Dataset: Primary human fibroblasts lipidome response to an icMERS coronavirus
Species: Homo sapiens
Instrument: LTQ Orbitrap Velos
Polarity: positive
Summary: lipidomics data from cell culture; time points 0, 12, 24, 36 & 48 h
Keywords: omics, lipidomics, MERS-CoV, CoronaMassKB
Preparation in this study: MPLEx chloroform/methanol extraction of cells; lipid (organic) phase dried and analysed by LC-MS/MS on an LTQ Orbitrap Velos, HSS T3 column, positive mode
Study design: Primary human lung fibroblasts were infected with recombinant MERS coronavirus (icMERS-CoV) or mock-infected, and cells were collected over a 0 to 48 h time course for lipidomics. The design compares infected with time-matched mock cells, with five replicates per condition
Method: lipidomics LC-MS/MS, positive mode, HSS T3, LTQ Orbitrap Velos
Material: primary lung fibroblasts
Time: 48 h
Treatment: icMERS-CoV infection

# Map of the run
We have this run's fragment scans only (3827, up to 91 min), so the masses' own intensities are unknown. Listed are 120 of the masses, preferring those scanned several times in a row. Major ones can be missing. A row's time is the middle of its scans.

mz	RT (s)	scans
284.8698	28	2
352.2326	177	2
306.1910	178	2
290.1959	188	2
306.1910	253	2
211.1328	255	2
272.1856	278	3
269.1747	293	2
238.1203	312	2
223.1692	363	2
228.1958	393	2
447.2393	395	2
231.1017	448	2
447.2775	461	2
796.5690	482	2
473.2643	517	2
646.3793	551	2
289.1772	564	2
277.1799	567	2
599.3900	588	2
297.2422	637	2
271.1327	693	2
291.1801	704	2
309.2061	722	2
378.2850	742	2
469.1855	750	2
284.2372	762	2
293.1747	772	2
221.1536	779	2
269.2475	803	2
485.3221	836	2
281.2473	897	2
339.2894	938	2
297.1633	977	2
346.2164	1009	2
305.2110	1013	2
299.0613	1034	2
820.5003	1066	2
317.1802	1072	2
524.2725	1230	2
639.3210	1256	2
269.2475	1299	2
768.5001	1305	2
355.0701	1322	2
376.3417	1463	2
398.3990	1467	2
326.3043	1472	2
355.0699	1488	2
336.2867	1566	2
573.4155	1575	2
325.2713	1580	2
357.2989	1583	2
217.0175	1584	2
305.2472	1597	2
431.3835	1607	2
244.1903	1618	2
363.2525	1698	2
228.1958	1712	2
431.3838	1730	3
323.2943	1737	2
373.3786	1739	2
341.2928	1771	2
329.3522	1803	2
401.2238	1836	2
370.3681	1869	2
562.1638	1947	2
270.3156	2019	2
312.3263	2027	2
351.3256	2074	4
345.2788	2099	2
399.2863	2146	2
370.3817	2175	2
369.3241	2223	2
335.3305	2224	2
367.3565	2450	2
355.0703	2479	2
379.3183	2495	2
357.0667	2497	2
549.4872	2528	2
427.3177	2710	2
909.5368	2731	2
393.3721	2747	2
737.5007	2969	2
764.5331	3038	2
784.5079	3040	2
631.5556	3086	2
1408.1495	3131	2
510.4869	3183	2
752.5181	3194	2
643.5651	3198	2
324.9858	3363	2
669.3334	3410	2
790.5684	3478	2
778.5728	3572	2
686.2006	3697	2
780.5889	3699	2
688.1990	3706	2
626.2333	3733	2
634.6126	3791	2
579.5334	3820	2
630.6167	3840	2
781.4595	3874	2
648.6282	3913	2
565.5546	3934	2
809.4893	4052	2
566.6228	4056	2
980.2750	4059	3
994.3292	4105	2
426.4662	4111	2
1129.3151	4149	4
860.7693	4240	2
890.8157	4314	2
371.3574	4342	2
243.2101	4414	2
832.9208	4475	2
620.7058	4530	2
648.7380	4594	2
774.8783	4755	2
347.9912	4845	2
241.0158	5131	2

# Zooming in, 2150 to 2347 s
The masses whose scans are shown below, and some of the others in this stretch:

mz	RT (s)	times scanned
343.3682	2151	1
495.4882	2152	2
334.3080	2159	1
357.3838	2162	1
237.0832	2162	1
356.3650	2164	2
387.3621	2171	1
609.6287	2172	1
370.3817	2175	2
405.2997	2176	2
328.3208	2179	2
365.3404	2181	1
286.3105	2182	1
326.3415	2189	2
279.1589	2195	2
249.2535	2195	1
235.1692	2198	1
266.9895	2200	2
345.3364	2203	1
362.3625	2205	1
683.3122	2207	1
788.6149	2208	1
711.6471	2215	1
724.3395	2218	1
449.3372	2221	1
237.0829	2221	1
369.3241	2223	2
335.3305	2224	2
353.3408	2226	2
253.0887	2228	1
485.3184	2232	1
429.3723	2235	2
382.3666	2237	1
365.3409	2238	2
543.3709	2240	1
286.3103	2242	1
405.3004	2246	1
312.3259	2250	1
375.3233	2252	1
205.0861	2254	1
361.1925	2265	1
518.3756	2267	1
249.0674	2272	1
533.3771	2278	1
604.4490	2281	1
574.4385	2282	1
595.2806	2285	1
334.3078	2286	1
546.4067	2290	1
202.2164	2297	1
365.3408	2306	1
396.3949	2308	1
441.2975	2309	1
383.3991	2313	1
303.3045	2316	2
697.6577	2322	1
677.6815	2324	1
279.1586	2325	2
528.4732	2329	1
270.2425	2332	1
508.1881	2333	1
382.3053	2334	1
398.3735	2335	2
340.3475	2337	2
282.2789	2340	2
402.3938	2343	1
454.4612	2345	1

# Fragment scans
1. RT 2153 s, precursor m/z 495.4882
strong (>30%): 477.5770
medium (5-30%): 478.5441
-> The ion is C31H63N2O2+. A better scan would help confirm this. Some main peaks are unassigned, so the spectrum may be mixed.

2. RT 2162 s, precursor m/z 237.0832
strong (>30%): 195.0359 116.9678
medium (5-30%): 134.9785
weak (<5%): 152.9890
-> Likely inorganic or metal-containing ion. Estimated probability 0.93.

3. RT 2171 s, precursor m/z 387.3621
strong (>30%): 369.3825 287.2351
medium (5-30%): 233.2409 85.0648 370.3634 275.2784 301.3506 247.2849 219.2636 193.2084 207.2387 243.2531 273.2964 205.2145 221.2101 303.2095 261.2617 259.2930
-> The ion is C27H47O+. A better scan would help confirm this. Some main peaks are unassigned, so the spectrum may be mixed.

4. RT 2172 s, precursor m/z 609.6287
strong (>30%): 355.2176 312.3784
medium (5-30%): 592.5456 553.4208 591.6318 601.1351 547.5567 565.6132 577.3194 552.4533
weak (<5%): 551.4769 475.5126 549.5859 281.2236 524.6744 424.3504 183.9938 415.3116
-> Likely siloxane background ion. A better scan would help confirm this. Estimated probability 0.93.

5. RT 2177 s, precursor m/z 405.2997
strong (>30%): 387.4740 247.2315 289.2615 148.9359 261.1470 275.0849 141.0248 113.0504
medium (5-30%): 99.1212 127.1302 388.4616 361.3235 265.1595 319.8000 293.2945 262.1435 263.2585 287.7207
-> Ion formula probably C25H41O4+. A better scan would help confirm this. Some main peaks are unassigned, so the spectrum may be mixed.

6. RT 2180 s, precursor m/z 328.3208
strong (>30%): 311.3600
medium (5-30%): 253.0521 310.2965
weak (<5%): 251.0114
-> The ion is C20H42NO2+. Some main peaks are unassigned, so the spectrum may be mixed.

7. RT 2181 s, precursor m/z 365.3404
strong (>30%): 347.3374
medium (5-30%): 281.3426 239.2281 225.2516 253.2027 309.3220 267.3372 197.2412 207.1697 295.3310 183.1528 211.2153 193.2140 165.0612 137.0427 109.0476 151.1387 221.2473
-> The ion is C24H45O2+. A better scan would help confirm this. Some main peaks are unassigned, so the spectrum may be mixed.

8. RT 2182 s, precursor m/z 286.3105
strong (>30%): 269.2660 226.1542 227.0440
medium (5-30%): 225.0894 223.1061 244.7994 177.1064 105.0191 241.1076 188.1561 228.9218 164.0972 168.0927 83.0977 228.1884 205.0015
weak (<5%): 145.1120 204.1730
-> Ion formula probably C18H40NO+. A better scan would help confirm this. Some main peaks are unassigned, so the spectrum may be mixed.

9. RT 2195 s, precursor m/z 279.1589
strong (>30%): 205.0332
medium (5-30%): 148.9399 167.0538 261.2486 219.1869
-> The ion is C16H23O4+. A better scan would help confirm this. Some main peaks are unassigned, so the spectrum may be mixed.

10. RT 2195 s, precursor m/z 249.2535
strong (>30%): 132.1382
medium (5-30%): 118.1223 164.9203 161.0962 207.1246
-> Small ions: 132.1382 C7H18NO+, 118.1223 C6H16NO+. Formula: undetermined. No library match.

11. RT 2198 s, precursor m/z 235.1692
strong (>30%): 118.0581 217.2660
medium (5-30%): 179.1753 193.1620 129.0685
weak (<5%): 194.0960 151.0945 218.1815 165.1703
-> Ion formula probably C15H23O2+. A better scan would help confirm this. Some main peaks are unassigned, so the spectrum may be mixed.

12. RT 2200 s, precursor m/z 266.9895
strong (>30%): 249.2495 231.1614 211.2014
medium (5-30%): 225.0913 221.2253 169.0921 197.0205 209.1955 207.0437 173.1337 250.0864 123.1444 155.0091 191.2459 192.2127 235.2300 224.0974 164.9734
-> Likely inorganic or metal-containing ion. A better scan would help confirm this. Estimated probability 0.78.

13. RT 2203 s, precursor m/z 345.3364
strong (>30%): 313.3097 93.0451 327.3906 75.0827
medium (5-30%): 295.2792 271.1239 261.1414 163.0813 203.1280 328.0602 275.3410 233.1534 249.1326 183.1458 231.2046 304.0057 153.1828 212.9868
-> Ion formula probably C21H45O3+. Some main peaks are unassigned, so the spectrum may be mixed.

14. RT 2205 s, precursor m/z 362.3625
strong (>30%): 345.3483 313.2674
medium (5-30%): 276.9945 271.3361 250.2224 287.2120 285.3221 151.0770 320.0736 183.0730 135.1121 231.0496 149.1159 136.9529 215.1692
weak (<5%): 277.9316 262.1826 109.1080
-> Ion formula probably C21H48NO3+. This ion alone may not settle the call. Some main peaks are unassigned, so the spectrum may be mixed.

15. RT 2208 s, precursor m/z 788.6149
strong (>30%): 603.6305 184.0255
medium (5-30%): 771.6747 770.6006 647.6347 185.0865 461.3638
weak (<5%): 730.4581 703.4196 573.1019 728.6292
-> Ion formula probably C44H87NO8P+. Estimated probability 0.61. Class: Glycerophospholipids.
Peak formulas, by exact mass: 647.6347 = C43H83O3+ (CH4NO5P lost)

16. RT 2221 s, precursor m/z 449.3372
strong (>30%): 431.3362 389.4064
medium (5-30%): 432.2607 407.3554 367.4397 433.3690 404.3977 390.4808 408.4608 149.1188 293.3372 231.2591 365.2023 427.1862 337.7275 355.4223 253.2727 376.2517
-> Ion formula probably C26H45N2O4+. A better scan would help confirm this. Some main peaks are unassigned, so the spectrum may be mixed.

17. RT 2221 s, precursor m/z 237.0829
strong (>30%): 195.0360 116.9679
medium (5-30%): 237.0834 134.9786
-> Likely inorganic or metal-containing ion. Estimated probability 0.93.

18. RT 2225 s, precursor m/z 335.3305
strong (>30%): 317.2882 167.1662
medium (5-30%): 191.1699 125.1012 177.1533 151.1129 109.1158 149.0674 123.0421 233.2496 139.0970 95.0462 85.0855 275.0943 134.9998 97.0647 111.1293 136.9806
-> The ion is C23H43O+. A better scan would help confirm this. Some main peaks are unassigned, so the spectrum may be mixed.

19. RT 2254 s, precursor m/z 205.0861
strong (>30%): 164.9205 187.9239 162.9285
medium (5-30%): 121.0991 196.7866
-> Likely inorganic or metal-containing ion. A better scan would help confirm this. Estimated probability 0.78.

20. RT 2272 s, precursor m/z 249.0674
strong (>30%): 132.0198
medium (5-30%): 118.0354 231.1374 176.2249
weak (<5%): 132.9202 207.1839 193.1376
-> Candidate ion formulas, none certain: C13H14O3P+, score 0.31. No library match.

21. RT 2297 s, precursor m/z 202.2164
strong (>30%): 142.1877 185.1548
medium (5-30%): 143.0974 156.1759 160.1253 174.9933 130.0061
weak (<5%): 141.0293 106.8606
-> Ion formula probably C12H28NO+. Some main peaks are unassigned, so the spectrum may be mixed.

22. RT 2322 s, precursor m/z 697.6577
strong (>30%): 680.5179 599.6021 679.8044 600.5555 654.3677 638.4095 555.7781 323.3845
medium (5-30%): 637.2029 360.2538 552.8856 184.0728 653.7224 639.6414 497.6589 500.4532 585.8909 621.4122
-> The ion is C44H86N2NaO2+. This ion alone may not settle the call. Some main peaks are unassigned, so the spectrum may be mixed.

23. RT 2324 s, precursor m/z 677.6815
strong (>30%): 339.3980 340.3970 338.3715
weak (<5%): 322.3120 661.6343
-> Ion formula probably C44H87N2O2+. What was isolated is the M+2 isotope of that ion.

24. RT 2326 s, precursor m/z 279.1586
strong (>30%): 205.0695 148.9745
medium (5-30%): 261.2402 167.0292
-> The ion is C16H23O4+. A better scan would help confirm this. Some main peaks are unassigned, so the spectrum may be mixed.

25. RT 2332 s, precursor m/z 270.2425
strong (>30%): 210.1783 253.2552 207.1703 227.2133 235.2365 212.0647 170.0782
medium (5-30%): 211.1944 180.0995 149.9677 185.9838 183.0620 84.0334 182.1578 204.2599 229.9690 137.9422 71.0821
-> Ion formula probably C16H32NO2+. Some main peaks are unassigned, so the spectrum may be mixed.

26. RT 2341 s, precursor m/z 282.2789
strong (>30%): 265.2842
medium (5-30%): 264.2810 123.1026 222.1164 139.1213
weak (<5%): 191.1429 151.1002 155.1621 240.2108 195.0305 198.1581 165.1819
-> Ion formula probably C18H36NO+. Some main peaks are unassigned, so the spectrum may be mixed.

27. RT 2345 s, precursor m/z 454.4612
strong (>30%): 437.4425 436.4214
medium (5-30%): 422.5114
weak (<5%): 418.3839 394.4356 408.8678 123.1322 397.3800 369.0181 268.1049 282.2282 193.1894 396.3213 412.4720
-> Ion formula probably C29H60NO2+. Some main peaks are unassigned, so the spectrum may be mixed.

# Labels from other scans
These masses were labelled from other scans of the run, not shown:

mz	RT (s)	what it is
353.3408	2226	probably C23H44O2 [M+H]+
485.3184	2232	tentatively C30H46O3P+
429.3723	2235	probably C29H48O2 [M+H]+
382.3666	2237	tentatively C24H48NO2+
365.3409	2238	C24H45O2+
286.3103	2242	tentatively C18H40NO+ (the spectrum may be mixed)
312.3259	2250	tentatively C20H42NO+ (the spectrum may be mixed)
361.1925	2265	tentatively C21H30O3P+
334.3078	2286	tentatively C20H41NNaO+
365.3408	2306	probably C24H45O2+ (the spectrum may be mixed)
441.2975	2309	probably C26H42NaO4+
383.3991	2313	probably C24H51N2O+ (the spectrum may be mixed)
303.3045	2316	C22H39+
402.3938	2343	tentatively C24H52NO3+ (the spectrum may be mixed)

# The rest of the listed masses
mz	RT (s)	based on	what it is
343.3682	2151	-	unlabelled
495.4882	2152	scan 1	probably C31H63N2O2+ (the spectrum may be mixed)
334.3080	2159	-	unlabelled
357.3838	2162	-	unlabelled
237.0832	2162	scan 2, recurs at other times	probably an inorganic or metal-containing ion (perhaps background, or a peak's tail)
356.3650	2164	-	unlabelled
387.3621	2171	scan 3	probably C27H47O+ (the spectrum may be mixed)
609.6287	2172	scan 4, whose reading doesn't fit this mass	unlabelled
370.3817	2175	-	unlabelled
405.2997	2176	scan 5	tentatively C25H41O4+ (the spectrum may be mixed)
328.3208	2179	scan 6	probably C20H42NO2+ (the spectrum may be mixed)
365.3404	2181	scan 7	probably C24H45O2+ (the spectrum may be mixed)
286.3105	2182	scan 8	tentatively C18H40NO+ (the spectrum may be mixed)
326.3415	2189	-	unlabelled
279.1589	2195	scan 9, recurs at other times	probably C16H23O4+ (the spectrum may be mixed) (perhaps background, or a peak's tail)
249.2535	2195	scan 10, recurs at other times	unlabelled (perhaps background, or a peak's tail)
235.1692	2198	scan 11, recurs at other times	tentatively C15H23O2+ (the spectrum may be mixed) (perhaps background, or a peak's tail)
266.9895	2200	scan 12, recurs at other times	probably an inorganic or metal-containing ion (perhaps background, or a peak's tail)
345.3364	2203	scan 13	tentatively C21H45O3+ (the spectrum may be mixed)
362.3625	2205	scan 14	tentatively C21H48NO3+ (the spectrum may be mixed)
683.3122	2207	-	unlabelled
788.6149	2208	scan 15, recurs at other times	tentatively C44H87NO8P+ (perhaps background, or a peak's tail)
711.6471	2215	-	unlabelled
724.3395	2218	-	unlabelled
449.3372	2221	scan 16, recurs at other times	tentatively C26H45N2O4+ (the spectrum may be mixed) (perhaps background, or a peak's tail)
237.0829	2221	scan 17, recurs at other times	probably an inorganic or metal-containing ion (perhaps background, or a peak's tail)
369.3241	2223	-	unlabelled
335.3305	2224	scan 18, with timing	probably [M+H-H2O]+ of the molecule that gives 353.3408 (C23H44O2)
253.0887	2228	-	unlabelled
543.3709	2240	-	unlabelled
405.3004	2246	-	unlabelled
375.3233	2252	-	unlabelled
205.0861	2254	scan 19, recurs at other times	probably an inorganic or metal-containing ion (perhaps background, or a peak's tail)
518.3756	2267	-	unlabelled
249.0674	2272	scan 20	unlabelled
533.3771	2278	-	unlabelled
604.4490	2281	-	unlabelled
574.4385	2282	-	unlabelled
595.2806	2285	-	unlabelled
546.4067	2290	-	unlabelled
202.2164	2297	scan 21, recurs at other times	tentatively C12H28NO+ (the spectrum may be mixed) (perhaps background, or a peak's tail)
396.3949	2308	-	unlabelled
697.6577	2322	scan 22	probably C44H86N2NaO2+ (the spectrum may be mixed)
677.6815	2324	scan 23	perhaps an isotope peak of C44H87N2O2+
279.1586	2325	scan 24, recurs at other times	probably C16H23O4+ (the spectrum may be mixed) (perhaps background, or a peak's tail)
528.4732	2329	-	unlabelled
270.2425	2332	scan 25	tentatively C16H32NO2+ (the spectrum may be mixed)
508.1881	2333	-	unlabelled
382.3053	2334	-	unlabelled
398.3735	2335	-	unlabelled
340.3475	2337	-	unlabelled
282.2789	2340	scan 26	tentatively C18H36NO+ (the spectrum may be mixed)
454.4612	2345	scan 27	tentatively C29H60NO2+ (the spectrum may be mixed)

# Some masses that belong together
- At 2226 s, 2 masses probably come from one molecule, C23H44O2: 353.3408 [M+H]+ and 335.3305 [M+H-H2O]+.